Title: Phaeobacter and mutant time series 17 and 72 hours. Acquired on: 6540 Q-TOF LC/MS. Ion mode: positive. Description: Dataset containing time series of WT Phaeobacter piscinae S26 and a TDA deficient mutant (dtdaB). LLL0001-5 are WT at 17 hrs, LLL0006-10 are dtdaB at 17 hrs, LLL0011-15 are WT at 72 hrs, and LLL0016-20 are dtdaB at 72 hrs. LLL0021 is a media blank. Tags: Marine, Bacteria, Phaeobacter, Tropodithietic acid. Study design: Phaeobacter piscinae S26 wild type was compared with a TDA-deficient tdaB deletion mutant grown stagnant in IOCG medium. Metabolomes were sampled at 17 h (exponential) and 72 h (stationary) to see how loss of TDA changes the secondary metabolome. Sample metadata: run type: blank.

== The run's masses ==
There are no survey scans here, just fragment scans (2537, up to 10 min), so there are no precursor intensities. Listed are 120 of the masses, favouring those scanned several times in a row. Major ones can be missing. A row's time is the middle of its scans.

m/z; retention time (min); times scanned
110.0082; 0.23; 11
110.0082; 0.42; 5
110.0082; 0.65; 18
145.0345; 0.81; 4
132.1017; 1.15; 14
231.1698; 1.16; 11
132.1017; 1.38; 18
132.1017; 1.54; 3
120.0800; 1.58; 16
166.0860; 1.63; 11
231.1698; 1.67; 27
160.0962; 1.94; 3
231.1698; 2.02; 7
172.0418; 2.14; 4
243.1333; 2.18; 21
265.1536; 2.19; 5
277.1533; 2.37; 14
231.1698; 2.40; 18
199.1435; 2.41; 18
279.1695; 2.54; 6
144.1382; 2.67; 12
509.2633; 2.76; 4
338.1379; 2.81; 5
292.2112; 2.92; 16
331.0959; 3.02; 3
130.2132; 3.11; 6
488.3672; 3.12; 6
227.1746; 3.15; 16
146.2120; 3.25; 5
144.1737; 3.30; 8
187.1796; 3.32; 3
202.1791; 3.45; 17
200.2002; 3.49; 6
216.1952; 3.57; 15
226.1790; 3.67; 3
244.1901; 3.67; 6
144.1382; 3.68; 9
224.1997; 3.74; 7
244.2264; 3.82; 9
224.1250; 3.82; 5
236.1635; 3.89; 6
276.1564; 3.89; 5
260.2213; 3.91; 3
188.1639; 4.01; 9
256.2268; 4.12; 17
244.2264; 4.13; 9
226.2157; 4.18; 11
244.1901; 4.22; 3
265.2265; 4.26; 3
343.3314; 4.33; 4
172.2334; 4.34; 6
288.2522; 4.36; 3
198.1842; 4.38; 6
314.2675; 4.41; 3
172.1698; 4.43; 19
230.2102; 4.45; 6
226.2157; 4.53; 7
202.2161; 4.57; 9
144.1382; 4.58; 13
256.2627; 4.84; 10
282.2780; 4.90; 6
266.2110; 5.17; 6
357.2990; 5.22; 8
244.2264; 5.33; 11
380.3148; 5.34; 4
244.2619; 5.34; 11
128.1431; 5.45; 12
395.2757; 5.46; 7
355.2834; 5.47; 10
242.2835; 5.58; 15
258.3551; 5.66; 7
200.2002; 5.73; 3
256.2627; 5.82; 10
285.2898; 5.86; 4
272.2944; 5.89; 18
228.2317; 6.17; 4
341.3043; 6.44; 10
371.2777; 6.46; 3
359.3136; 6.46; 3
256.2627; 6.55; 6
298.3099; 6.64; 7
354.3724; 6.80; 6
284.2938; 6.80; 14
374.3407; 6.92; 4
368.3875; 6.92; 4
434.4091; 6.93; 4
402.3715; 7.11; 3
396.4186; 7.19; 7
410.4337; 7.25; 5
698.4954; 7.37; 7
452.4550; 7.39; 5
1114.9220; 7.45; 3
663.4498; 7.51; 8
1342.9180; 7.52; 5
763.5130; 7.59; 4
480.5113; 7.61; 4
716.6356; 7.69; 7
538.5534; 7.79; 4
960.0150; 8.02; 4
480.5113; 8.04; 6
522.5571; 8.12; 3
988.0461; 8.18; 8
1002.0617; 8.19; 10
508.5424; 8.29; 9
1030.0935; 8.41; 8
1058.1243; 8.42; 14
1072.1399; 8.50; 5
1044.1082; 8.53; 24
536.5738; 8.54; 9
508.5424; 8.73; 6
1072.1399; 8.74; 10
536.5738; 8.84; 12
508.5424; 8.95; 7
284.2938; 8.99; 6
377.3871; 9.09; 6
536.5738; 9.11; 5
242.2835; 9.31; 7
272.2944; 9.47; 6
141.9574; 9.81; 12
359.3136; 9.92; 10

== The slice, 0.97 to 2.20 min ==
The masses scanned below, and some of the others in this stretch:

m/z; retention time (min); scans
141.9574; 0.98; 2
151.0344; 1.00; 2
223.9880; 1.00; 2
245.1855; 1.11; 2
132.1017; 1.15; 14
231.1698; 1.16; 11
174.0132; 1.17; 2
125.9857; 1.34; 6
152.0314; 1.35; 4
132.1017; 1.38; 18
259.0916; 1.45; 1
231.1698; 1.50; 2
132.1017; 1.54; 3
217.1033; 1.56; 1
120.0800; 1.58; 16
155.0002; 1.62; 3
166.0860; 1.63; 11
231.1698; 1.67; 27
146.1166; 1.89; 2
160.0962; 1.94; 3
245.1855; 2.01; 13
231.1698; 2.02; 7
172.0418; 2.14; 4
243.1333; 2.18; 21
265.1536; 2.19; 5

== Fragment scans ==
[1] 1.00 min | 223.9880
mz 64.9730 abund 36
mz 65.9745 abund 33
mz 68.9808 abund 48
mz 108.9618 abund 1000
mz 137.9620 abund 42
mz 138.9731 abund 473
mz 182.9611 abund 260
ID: Likely inorganic or metal-containing ion.

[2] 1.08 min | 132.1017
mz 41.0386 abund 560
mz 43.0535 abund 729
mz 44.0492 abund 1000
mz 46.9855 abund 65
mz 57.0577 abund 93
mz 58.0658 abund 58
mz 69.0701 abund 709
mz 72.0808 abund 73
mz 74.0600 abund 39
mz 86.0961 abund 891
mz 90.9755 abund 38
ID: [M+H]+ of C6H13NO2; a weak lead is Leucine, CC(C)CC(N)C(=O)O or something close to it.
Fragment ions:
86.0961: C5H12N+ loss of CH2O2
72.0808: C4H10N+ loss of C2H4O2
69.0701: C5H9+ loss of CH5NO2
58.0658: C3H8N+ loss of C3H6O2
44.0492: C2H6N+ loss of C4H8O2
43.0535: C3H7+ loss of C3H7NO2
41.0386: C3H5+ loss of C3H9NO2

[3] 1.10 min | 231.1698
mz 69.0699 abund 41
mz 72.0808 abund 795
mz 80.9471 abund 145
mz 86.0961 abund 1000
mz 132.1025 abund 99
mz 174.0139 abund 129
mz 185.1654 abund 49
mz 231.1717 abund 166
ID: [M+H]+ of C11H22N2O3; a weak lead is ValylIsoleucine, CCC(C)C(NC(=O)C(N)C(C)C)C(=O)O or something close to it. Likely class: Carboxylic acids and derivatives.
Fragment ions:
231.1717: precursor
185.1654: C10H21N2O+ loss of CH2O2
132.1025: C6H14NO2+ loss of C5H9NO
86.0961: C5H12N+ loss of C6H11NO3
72.0808: C4H10N+ loss of C7H13NO3
69.0699: C5H9+ loss of C6H14N2O3

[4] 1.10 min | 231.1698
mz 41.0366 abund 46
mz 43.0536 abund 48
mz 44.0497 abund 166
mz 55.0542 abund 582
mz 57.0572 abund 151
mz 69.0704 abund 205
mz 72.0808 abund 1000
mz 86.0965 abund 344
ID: [M+H]+ of C11H22N2O3; a weak lead is Valylleucine, CC(C)CC(NC(=O)C(N)C(C)C)C(=O)O or something close to it.
Fragment ions:
86.0965: C5H12N+ loss of C6H11NO3
72.0808: C4H10N+ loss of C7H13NO3
69.0704: C5H9+ loss of C6H14N2O3
55.0542: C4H7+ loss of C7H16N2O3
44.0497: C2H6N+ loss of C9H17NO3
43.0536: C3H7+ loss of C8H16N2O3

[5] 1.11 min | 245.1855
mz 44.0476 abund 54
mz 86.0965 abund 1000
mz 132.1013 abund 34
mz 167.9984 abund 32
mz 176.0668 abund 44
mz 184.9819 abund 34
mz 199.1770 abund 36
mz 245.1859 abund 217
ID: Likely formula C12H24N2O3 ([M+H]+, ion C12H25N2O3+). This scan alone may not settle the call.
Fragment ions:
245.1859: precursor
86.0965: C5H12N+ loss of C7H13NO3

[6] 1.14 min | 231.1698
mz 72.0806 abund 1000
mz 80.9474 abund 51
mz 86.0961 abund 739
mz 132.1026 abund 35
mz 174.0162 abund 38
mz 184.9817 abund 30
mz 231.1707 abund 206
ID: [M+H]+ of C11H22N2O3; a weak lead is ValylIsoleucine, CCC(C)C(NC(=O)C(N)C(C)C)C(=O)O or something close to it. Likely class: Carboxylic acids and derivatives.
Fragment ions:
231.1707: precursor
86.0961: C5H12N+ loss of C6H11NO3
72.0806: C4H10N+ loss of C7H13NO3

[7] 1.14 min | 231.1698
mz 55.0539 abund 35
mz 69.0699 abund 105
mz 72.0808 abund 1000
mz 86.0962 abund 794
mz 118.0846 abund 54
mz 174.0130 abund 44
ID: [M+H]+ of C11H22N2O3; a weak lead is ValylIsoleucine, CCC(C)C(NC(=O)C(N)C(C)C)C(=O)O or something close to it. Likely class: Carboxylic acids and derivatives.
Fragment ions:
86.0962: C5H12N+ loss of C6H11NO3
72.0808: C4H10N+ loss of C7H13NO3
69.0699: C5H9+ loss of C6H14N2O3

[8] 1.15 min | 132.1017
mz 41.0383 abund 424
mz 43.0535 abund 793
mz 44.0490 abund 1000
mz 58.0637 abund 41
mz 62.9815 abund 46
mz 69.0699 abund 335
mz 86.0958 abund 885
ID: [M+H]+ of C6H13NO2; a weak lead is Isoleucine, CCC(C)C(N)C(=O)O or something close to it.
Fragment ions:
86.0958: C5H12N+ loss of CH2O2
69.0699: C5H9+ loss of CH5NO2
44.0490: C2H6N+ loss of C4H8O2
43.0535: C3H7+ loss of C3H7NO2
41.0383: C3H5+ loss of C3H9NO2

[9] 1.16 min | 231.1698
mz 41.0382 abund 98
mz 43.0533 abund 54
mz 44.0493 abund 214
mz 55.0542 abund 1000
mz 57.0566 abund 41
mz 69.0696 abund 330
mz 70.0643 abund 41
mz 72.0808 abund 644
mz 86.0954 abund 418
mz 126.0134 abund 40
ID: [M+H]+ of C11H22N2O3; a weak lead is Valylleucine, CC(C)CC(NC(=O)C(N)C(C)C)C(=O)O or something close to it.
Fragment ions:
86.0954: C5H12N+ loss of C6H11NO3
72.0808: C4H10N+ loss of C7H13NO3
70.0643: C4H8N+ loss of C7H15NO3
69.0696: C5H9+ loss of C6H14N2O3
55.0542: C4H7+ loss of C7H16N2O3
44.0493: C2H6N+ loss of C9H17NO3
43.0533: C3H7+ loss of C8H16N2O3
41.0382: C3H5+ loss of C8H18N2O3

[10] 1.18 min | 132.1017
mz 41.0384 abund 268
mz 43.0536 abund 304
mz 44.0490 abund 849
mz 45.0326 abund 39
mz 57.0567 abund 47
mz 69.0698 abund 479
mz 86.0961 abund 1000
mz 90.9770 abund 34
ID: [M+H]+ of C6H13NO2; a weak lead is Isoleucine, CCC(C)C(N)C(=O)O or something close to it. Likely class: Carboxylic acids and derivatives.
Fragment ions:
86.0961: C5H12N+ loss of CH2O2
69.0698: C5H9+ loss of CH5NO2
44.0490: C2H6N+ loss of C4H8O2
43.0536: C3H7+ loss of C3H7NO2
41.0384: C3H5+ loss of C3H9NO2

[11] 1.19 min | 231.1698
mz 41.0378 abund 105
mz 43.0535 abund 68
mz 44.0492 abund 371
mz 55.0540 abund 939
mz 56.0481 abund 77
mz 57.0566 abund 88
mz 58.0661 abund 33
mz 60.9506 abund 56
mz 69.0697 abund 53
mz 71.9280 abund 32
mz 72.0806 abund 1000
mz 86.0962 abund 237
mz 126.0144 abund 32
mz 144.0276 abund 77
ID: [M+H]+ of C11H22N2O3; a weak lead is Valylleucine, CC(C)CC(NC(=O)C(N)C(C)C)C(=O)O or something close to it.
Fragment ions:
86.0962: C5H12N+ loss of C6H11NO3
72.0806: C4H10N+ loss of C7H13NO3
69.0697: C5H9+ loss of C6H14N2O3
55.0540: C4H7+ loss of C7H16N2O3
44.0492: C2H6N+ loss of C9H17NO3
43.0535: C3H7+ loss of C8H16N2O3
41.0378: C3H5+ loss of C8H18N2O3

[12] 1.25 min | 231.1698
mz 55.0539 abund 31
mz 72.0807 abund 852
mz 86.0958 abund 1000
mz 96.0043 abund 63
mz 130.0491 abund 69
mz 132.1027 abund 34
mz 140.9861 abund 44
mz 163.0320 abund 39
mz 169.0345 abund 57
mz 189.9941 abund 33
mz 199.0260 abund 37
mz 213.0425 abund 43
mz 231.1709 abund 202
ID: [M+H]+ of C11H22N2O3; a weak lead is ValylIsoleucine, CCC(C)C(NC(=O)C(N)C(C)C)C(=O)O or something close to it.
Fragment ions:
231.1709: precursor
130.0491: C5H8NO3+ loss of C6H15N
86.0958: C5H12N+ loss of C6H11NO3
72.0807: C4H10N+ loss of C7H13NO3

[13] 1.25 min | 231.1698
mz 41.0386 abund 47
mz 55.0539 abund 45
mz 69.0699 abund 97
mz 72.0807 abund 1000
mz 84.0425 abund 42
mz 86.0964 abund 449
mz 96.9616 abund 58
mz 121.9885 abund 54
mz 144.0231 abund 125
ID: [M+H]+ of C11H22N2O3; a weak lead is ValylIsoleucine, CCC(C)C(NC(=O)C(N)C(C)C)C(=O)O or something close to it. Likely class: Carboxylic acids and derivatives.
Fragment ions:
86.0964: C5H12N+ loss of C6H11NO3
72.0807: C4H10N+ loss of C7H13NO3
69.0699: C5H9+ loss of C6H14N2O3
55.0539: C4H7+ loss of C7H16N2O3
41.0386: C3H5+ loss of C8H18N2O3

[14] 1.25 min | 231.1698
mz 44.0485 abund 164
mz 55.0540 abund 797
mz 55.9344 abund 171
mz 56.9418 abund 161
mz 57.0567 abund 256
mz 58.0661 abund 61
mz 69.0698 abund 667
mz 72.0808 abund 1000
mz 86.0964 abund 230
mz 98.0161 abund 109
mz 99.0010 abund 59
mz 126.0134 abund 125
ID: [M+H]+ of C11H22N2O3; a weak lead is Valylleucine, CC(C)CC(NC(=O)C(N)C(C)C)C(=O)O or something close to it. Likely class: Carboxylic acids and derivatives.
Fragment ions:
86.0964: C5H12N+ loss of C6H11NO3
72.0808: C4H10N+ loss of C7H13NO3
69.0698: C5H9+ loss of C6H14N2O3
58.0661: C3H8N+ loss of C8H15NO3
55.0540: C4H7+ loss of C7H16N2O3
44.0485: C2H6N+ loss of C9H17NO3

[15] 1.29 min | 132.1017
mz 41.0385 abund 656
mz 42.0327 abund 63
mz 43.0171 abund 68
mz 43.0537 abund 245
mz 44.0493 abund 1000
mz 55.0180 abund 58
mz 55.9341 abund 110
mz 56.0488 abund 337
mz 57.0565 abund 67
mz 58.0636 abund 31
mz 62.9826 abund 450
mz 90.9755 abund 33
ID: [M+H]+ of C6H13NO2; a weak lead is Leucine, CC(C)CC(N)C(=O)O or something close to it. Likely class: Carboxylic acids and derivatives.
Fragment ions:
56.0488: C3H6N+ loss of C3H8O2
55.0180: C3H3O+
44.0493: C2H6N+ loss of C4H8O2
43.0537: C3H7+ loss of C3H7NO2
43.0171: C2H3O+ loss of C4H11NO
42.0327: C2H4N+ loss of C4H10O2
41.0385: C3H5+ loss of C3H9NO2

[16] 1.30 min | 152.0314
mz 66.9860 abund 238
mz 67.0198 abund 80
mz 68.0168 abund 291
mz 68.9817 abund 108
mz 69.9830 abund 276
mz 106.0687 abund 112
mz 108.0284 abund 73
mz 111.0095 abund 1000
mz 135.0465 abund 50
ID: Ion formula probably C5H7NNaO3+. Another ion of the same compound would help confirm this. Much of the strong signal is not assigned to this ion.

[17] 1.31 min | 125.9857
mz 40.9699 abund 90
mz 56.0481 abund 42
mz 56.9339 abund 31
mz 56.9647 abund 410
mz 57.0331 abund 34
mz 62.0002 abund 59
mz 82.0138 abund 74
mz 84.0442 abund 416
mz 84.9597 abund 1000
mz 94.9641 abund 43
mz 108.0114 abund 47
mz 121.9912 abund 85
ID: Likely inorganic or metal-containing ion.

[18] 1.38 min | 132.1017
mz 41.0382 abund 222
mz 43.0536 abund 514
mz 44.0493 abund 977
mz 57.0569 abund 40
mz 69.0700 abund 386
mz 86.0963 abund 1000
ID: Ion formula C6H14NO2+; adduct and structure open.
Fragment ions:
86.0963: C5H12N+ loss of CH2O2
69.0700: C5H9+ loss of CH5NO2
44.0493: C2H6N+ loss of C4H8O2
43.0536: C3H7+ loss of C3H7NO2
41.0382: C3H5+ loss of C3H9NO2

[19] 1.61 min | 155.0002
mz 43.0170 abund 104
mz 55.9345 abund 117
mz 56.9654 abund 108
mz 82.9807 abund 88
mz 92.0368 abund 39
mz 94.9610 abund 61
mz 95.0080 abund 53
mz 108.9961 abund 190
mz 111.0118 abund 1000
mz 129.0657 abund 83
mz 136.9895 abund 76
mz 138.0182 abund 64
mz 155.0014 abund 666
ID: Ion formula probably C3H7O5S+.
Fragment ions:
155.0014: precursor
136.9895: C3H5O4S+ loss of H2O
111.0118: C2H7O3S+ loss of CO2
108.9961: C2H5O3S+ loss of CH2O2
82.9807: H3O3S+ loss of C3H4O2
43.0170: C2H3O+ loss of CH4O4S

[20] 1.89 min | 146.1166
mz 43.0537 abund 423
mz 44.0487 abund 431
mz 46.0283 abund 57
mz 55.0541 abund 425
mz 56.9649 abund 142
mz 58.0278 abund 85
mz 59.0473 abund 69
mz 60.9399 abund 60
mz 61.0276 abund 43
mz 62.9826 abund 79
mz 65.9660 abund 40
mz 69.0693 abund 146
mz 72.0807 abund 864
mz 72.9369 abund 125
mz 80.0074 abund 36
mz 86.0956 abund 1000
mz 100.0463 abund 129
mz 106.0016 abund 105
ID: Ion formula C7H16NO2+; adduct and structure open.
Fragment ions:
86.0956: C5H12N+ loss of C2H4O2
72.0807: C4H10N+ loss of C3H6O2
69.0693: C5H9+ loss of C2H7NO2
61.0276: C2H5O2+ loss of C5H11N
58.0278: C2H4NO+ loss of C5H12O
55.0541: C4H7+ loss of C3H9NO2
46.0283: CH4NO+ loss of C6H12O
44.0487: C2H6N+ loss of C5H10O2
43.0537: C3H7+ loss of C4H9NO2

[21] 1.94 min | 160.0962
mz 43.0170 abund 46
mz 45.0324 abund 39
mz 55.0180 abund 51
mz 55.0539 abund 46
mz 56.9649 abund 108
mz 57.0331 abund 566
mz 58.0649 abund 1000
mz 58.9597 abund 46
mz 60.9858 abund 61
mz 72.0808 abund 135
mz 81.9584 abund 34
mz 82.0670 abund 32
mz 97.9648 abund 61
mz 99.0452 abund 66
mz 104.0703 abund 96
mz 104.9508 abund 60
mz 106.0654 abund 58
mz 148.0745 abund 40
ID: Likely formula C7H13NO3 ([M+H]+, ion C7H14NO3+). Likely class: Carboxylic acids and derivatives.
Fragment ions:
106.0654: C7H8N+ loss of 3 H2O
104.0703: C4H10NO2+ loss of C3H4O
72.0808: C4H10N+ loss of C3H4O3
58.0649: C3H8N+ loss of C4H6O3
57.0331: C3H5O+ loss of C4H9NO2
55.0539: C4H7+ loss of C3H7NO3
55.0180: C3H3O+ loss of C4H11NO2
43.0170: C2H3O+ loss of C5H11NO2
Structure candidates for C7H13NO3 [M+H]+, most likely first:
2-(propanoylamino)butanoic acid, CCC(=O)NC(CC)C(=O)O (in silico) (12%)
other (88%)

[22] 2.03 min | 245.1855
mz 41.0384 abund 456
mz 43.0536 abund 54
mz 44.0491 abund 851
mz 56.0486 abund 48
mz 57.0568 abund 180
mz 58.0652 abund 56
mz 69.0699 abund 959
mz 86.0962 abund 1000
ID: Likely formula C12H24N2O3 ([M+H]+, ion C12H25N2O3+).
Fragment ions:
86.0962: C5H12N+ loss of C7H13NO3
69.0699: C5H9+ loss of C7H16N2O3
58.0652: C3H8N+ loss of C9H17NO3
56.0486: C3H6N+ loss of C9H19NO3
44.0491: C2H6N+
43.0536: C3H7+
41.0384: C3H5+

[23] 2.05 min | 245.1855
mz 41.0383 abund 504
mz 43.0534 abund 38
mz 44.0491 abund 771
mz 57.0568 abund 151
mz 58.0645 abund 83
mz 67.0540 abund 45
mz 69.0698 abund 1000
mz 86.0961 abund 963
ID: Likely formula C12H24N2O3 ([M+H]+, ion C12H25N2O3+). Likely class: Carboxylic acids and derivatives.
Fragment ions:
86.0961: C5H12N+ loss of C7H13NO3
69.0698: C5H9+ loss of C7H16N2O3
67.0540: C5H7+ loss of C7H18N2O3
58.0645: C3H8N+ loss of C9H17NO3
44.0491: C2H6N+
41.0383: C3H5+

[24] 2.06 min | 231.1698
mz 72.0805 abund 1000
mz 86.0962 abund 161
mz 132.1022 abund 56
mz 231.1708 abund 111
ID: Likely formula C11H22N2O3 ([M+H]+, ion C11H23N2O3+).
Fragment ions:
231.1708: precursor
132.1022: C6H14NO2+ loss of C5H9NO
86.0962: C5H12N+ loss of C6H11NO3
72.0805: C4H10N+ loss of C7H13NO3
Structure candidates for C11H22N2O3 [M+H]+, most likely first:
Valylleucine, CC(C)CC(NC(=O)C(N)C(C)C)C(=O)O (8%)
ValylIsoleucine, CCC(C)C(NC(=O)C(N)C(C)C)C(=O)O (5%)
other (87%)

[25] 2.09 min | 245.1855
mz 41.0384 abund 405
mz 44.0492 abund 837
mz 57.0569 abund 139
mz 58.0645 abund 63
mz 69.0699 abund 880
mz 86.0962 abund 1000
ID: Likely formula C12H24N2O3 ([M+H]+, ion C12H25N2O3+).
Fragment ions:
86.0962: C5H12N+ loss of C7H13NO3
69.0699: C5H9+ loss of C7H16N2O3
58.0645: C3H8N+ loss of C9H17NO3
44.0492: C2H6N+
41.0384: C3H5+

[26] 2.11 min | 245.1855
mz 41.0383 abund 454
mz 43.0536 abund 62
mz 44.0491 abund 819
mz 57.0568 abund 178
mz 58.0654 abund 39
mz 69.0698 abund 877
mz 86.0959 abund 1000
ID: Likely formula C12H24N2O3 ([M+H]+, ion C12H25N2O3+).
Fragment ions:
86.0959: C5H12N+ loss of C7H13NO3
69.0698: C5H9+ loss of C7H16N2O3
44.0491: C2H6N+
43.0536: C3H7+
41.0383: C3H5+

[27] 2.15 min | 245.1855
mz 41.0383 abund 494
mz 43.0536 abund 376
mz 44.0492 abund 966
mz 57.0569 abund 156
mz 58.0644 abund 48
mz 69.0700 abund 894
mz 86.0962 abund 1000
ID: Likely formula C12H24N2O3 ([M+H]+, ion C12H25N2O3+). Likely class: Carboxylic acids and derivatives.
Fragment ions:
86.0962: C5H12N+ loss of C7H13NO3
69.0700: C5H9+ loss of C7H16N2O3
58.0644: C3H8N+ loss of C9H17NO3
44.0492: C2H6N+
43.0536: C3H7+
41.0383: C3H5+

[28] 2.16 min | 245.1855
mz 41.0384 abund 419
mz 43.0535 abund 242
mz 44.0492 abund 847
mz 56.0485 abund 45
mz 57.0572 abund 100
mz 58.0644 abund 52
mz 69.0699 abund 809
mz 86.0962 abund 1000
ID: Likely formula C12H24N2O3 ([M+H]+, ion C12H25N2O3+). Likely class: Carboxylic acids and derivatives.
Fragment ions:
86.0962: C5H12N+ loss of C7H13NO3
69.0699: C5H9+ loss of C7H16N2O3
58.0644: C3H8N+ loss of C9H17NO3
56.0485: C3H6N+ loss of C9H19NO3
44.0492: C2H6N+
43.0535: C3H7+
41.0384: C3H5+

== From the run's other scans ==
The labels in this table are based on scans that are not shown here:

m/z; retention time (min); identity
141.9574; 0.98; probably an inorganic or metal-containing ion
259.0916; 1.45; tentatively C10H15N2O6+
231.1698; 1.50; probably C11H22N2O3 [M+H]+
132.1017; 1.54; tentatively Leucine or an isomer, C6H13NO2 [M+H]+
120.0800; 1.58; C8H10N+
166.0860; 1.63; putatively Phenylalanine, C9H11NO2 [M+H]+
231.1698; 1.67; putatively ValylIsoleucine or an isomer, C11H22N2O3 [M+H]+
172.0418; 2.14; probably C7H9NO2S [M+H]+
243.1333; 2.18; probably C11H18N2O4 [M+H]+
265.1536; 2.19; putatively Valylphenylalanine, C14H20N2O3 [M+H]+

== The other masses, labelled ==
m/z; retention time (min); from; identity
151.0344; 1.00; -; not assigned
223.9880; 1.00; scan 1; probably an inorganic or metal-containing ion
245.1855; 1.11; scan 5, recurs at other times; probably C12H24N2O3 [M+H]+ (perhaps background, or a peak's tail)
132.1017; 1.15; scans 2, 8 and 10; tentatively Leucine or an isomer, C6H13NO2 [M+H]+
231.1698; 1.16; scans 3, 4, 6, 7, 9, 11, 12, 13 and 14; tentatively ValylIsoleucine or an isomer, C11H22N2O3 [M+H]+
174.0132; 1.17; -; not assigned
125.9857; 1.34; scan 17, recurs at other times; probably an inorganic or metal-containing ion (perhaps background, or a peak's tail)
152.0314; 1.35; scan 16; tentatively C5H7NNaO3+ (the spectrum may be mixed)
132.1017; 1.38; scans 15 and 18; tentatively Leucine or an isomer, C6H13NO2 [M+H]+
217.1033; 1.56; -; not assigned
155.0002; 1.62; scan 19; tentatively C3H7O5S+
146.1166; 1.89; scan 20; C7H16NO2+
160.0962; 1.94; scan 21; probably C7H13NO3 [M+H]+
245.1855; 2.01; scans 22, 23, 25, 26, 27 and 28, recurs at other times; probably C12H24N2O3 [M+H]+ (perhaps background, or a peak's tail)
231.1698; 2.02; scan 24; probably C11H22N2O3 [M+H]+